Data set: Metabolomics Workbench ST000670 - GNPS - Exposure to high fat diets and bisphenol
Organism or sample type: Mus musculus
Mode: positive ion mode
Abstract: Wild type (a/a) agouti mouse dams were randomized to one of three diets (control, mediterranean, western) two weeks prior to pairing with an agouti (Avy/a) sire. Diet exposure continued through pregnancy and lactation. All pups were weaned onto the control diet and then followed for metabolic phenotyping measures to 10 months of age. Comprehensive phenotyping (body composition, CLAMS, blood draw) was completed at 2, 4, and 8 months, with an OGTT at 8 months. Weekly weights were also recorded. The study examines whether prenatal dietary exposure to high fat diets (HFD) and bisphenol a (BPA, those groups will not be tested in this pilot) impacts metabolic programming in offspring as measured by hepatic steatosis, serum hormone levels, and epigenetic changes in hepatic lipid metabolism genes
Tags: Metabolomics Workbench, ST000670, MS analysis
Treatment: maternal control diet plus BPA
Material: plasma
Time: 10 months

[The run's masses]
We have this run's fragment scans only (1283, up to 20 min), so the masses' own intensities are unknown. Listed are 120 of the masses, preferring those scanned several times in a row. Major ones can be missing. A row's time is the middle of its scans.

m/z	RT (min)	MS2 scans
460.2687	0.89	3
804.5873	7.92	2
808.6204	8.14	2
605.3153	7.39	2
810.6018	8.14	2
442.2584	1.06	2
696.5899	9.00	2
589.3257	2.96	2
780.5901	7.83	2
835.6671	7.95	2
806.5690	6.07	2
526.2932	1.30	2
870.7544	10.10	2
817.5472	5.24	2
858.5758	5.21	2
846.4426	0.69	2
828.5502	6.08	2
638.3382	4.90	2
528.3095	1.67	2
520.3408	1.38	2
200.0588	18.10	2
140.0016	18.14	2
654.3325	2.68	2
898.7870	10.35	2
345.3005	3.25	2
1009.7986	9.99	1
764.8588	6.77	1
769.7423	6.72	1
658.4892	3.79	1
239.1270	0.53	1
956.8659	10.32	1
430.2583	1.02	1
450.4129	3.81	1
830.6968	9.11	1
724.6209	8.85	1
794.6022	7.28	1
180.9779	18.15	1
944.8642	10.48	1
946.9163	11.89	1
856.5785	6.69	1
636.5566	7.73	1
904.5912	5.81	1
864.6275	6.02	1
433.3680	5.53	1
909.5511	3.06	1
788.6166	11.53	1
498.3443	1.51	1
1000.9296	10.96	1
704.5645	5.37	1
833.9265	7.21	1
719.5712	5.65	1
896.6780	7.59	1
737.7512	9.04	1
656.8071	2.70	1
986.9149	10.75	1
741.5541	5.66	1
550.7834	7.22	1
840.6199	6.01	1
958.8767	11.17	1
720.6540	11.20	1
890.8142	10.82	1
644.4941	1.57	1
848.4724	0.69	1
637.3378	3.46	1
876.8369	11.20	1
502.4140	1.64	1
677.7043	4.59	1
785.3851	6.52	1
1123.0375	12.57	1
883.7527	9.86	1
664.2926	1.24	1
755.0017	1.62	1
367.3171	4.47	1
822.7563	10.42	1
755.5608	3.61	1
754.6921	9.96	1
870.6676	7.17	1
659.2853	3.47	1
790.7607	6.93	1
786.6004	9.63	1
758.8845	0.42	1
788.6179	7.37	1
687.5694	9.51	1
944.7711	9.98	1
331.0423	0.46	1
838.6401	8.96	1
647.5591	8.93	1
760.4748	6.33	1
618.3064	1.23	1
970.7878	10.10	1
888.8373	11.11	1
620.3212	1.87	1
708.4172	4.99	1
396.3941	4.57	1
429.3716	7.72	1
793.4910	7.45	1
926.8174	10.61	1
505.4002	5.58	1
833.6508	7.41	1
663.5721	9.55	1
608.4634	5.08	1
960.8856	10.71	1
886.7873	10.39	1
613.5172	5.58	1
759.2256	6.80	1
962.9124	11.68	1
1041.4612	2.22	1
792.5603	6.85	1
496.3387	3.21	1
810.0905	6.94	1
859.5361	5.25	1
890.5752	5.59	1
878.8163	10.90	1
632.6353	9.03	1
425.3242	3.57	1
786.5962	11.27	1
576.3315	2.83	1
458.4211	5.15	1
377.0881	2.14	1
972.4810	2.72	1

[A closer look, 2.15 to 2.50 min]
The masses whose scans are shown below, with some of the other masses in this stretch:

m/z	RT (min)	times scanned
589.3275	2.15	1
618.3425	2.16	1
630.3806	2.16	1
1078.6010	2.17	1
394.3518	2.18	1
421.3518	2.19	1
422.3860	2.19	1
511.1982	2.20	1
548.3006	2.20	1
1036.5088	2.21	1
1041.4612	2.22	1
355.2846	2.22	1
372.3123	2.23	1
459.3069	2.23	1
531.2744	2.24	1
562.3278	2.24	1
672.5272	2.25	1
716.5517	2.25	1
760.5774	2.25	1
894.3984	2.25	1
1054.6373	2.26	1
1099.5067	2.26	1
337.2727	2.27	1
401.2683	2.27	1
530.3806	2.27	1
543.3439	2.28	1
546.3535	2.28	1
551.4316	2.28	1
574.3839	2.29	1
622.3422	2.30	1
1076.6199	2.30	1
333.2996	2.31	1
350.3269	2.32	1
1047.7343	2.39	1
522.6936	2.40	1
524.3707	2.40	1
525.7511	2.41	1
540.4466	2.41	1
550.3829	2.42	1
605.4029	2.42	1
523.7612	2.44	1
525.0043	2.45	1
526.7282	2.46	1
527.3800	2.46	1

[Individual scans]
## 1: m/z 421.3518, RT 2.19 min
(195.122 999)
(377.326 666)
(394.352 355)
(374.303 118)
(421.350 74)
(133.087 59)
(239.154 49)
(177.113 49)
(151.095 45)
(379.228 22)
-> C23H49O6+; most likely C23H48O6 as [M+H]+. No structure assigned. Class: Organooxygen compounds.
Structure candidates for C23H48O6 [M+H]+, most likely first:
  2-[2-[2-[2-(2-tridecoxyethoxy)ethoxy]ethoxy]ethoxy]ethanol, CCCCCCCCCCCCCOCCOCCOCCOCCOCCO, p=50%
  CC(C)CCCCCCCCCCOCCOCCOCCOCCOCCO, p=6%
  not listed, p=44%

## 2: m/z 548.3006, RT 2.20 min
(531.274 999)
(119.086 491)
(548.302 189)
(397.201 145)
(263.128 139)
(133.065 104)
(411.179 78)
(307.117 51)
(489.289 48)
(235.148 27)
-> Losses from the precursor: NH3 to 531.274. C33H42NO6+; most likely C33H38O6 as [M+NH4]+. No structure assigned.

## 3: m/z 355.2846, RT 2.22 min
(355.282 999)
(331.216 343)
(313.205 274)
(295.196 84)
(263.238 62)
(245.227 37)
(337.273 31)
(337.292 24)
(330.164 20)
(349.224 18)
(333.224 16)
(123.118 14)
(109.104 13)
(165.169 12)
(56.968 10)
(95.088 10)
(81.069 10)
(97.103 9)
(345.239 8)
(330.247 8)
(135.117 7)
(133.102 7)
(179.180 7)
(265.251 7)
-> Ion formula probably C21H39O4+. Another ion of the same compound would help confirm this.

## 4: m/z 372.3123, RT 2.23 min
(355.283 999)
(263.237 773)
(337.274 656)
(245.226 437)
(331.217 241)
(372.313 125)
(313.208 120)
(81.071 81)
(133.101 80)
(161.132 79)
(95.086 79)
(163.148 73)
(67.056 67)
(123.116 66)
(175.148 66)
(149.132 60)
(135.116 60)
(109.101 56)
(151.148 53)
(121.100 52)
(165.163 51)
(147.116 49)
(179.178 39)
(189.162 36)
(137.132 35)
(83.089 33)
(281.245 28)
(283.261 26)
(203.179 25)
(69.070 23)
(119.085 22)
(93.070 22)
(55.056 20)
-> The ion is C21H42NO4+.

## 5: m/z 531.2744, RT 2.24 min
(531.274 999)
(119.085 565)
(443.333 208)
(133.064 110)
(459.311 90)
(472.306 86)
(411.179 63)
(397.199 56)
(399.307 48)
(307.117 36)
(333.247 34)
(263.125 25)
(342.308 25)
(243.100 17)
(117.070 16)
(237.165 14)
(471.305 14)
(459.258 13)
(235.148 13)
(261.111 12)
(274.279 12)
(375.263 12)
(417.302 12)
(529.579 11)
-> Elutes with scan 2, and together they fit one molecule, C33H38O6, as [M+NH4]+ there and [M+H]+ here. That would make the ion C33H39O6+.

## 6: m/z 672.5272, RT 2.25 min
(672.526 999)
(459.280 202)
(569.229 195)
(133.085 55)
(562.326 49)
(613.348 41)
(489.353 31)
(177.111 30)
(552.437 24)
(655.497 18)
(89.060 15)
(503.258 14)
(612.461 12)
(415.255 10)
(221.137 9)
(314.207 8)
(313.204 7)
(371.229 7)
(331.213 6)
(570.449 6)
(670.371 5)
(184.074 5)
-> Peaks explained: 655.497 C34H71O11+, 459.280 C20H43O11+, 133.085 C6H13O3+, 89.060 C4H9O2+. C34H74NO11+; most likely C34H70O11 as [M+NH4]+. No structure assigned.

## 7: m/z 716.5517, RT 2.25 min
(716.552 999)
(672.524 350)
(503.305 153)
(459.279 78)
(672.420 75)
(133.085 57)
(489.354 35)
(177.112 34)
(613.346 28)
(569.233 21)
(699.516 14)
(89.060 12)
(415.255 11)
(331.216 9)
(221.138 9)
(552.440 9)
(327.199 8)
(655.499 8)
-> Ion formula probably C36H78NO12+.

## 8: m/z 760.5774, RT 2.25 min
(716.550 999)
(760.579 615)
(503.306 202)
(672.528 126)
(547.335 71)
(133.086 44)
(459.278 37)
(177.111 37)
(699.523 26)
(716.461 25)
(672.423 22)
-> Ion formula probably C38H82NO13+. This scan alone may not settle the call.

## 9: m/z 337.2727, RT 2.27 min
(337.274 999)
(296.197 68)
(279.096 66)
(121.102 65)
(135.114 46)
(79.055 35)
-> The ion is C21H37O3+. This scan alone may not settle the call.

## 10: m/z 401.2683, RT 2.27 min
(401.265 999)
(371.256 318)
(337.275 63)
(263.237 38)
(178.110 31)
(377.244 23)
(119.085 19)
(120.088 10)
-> Small ions: 119.085 C9H11+. Candidate ion formulas, none certain: C23H38NaO4+, score 0.10.

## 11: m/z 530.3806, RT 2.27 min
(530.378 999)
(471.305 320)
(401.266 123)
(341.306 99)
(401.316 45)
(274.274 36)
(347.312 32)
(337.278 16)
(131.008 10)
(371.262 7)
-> Candidate ion formulas, none certain: C27H52N3O7+, score 0.29.

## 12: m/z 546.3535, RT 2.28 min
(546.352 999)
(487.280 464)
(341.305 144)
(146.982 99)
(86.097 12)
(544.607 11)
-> Losses from the precursor: C3H9N to 487.280. Assigned ions: 487.280 C23H45NaO7P+, 341.305 C21H41O3+. Probably LPC 18:0, C26H54NO7P, as [M+Na]+.

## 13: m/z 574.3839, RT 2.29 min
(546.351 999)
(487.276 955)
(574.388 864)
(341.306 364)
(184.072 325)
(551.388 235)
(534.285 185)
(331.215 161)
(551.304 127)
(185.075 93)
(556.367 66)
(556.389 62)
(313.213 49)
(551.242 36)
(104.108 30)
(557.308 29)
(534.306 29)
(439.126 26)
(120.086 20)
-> Assigned product ions: 341.306 C21H41O3+, 313.213 C14H34O5P+. LPC 22:3, C30H56NO7P, [M+H]+; lysophosphatidylcholine by its class-specific fragments.

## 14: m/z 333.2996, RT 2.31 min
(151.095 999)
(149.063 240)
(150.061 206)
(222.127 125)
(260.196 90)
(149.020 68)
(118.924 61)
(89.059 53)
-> The ion is C19H41O4+. This scan alone may not settle the call.

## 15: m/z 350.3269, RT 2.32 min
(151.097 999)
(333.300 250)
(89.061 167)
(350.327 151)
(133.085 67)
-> Losses from the precursor: NH3 to 333.300. Fragment formulas: 333.300 C19H41O4+, 151.097 C6H15O4+. [M+NH4]+ of C19H40O4; a weak lead is 2-[2-(2-tridecoxyethoxy)ethoxy]ethanol, CCCCCCCCCCCCCOCCOCCOCCO or something close to it.

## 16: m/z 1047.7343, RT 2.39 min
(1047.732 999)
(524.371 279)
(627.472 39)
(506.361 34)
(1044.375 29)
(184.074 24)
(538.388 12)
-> The ion is C52H109N2O14P2+.

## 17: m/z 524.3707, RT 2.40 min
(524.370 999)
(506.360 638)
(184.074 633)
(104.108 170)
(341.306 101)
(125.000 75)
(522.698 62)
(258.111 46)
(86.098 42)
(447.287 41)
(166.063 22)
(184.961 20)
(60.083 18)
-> lysophosphatidylcholine; LPC 18:0; C26H54NO7P; [M+H]+. Branching and the place of the chain on the backbone are not determined.

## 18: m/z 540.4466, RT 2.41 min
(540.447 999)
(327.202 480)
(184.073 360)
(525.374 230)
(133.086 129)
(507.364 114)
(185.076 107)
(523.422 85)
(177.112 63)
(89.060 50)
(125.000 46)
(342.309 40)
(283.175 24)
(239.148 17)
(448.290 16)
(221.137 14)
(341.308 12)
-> Losses from the precursor: NH3 to 523.422. Small ions: 89.060 C4H9O2+.

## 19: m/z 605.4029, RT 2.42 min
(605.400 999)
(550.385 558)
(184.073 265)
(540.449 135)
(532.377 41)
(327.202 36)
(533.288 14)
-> Candidate ion formulas, none certain: C33H58NaO8+, score 0.12.

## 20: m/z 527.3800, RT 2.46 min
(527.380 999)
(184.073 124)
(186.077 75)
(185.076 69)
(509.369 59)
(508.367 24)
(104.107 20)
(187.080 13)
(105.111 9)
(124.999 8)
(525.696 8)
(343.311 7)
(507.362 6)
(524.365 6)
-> Losses from the precursor: H2O to 509.369. Small ions: 104.107 C5H14NO+.

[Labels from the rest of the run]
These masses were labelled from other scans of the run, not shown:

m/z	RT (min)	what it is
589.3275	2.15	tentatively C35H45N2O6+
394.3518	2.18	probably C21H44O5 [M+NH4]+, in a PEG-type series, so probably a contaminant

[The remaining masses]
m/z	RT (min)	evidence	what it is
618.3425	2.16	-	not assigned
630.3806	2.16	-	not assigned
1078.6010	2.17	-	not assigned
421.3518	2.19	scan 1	probably C23H48O6 [M+H]+
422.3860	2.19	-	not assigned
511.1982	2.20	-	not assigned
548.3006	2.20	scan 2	probably C33H38O6 [M+NH4]+
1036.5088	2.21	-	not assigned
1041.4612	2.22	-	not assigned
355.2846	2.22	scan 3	tentatively C21H39O4+
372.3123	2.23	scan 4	C21H42NO4+
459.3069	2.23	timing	probably [M+K]+ of the molecule that gives 421.3518 (C23H48O6)
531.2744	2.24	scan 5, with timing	probably [M+H]+ of the molecule that gives 548.3006 (C33H38O6)
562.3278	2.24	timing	probably [M+K]+ of the molecule that gives 546.3535 (likely LPC 18:0)
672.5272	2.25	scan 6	probably C34H70O11 [M+NH4]+
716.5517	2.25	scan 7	tentatively C36H78NO12+
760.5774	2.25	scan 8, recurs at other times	tentatively C38H82NO13+ (perhaps background, or a peak's tail)
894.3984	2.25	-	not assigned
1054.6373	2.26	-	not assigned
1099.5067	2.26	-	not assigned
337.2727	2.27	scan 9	probably C21H37O3+
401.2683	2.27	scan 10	not assigned
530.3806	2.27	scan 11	not assigned
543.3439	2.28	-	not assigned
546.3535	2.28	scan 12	likely LPC 18:0, C26H54NO7P [M+Na]+
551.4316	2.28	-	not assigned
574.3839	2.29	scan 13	LPC 22:3, C30H56NO7P [M+H]+
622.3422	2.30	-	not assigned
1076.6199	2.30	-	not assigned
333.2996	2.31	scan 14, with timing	probably [M+H]+ of the molecule that gives 350.3269 (tentatively 2-[2-(2-tridecoxyethoxy)ethoxy]ethanol or an isomer), usually a lab contaminant
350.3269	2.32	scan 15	tentatively 2-[2-(2-tridecoxyethoxy)ethoxy]ethanol or an isomer, C19H40O4 [M+NH4]+, usually a lab contaminant
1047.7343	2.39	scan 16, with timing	probably [2M+H]+ of the molecule that gives 524.3707 (LPC 18:0)
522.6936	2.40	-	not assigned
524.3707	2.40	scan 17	LPC 18:0, C26H54NO7P [M+H]+
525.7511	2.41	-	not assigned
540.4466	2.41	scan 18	not assigned
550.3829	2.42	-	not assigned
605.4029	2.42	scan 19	not assigned
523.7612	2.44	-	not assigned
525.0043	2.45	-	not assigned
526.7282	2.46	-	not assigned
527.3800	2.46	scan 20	not assigned

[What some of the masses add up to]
- At 2.19 min, 2 masses probably come from one molecule, C23H48O6: 421.3518 [M+H]+ and 459.3069 [M+K]+.
- At 2.20 min, 2 masses probably come from one molecule, C33H38O6: 548.3006 [M+NH4]+ and 531.2744 [M+H]+.
- At 2.28 min, 2 masses probably come from one molecule, likely LPC 18:0 (C26H54NO7P): 546.3535 [M+Na]+ and 562.3278 [M+K]+.
- At 2.32 min, 2 masses probably come from one molecule, tentatively 2-[2-(2-tridecoxyethoxy)ethoxy]ethanol or an isomer (C19H40O4), usually a lab contaminant: 350.3269 [M+NH4]+ and 333.2996 [M+H]+.
- At 2.40 min, 2 masses probably come from one molecule, LPC 18:0 (C26H54NO7P): 524.3707 [M+H]+ and 1047.7343 [2M+H]+.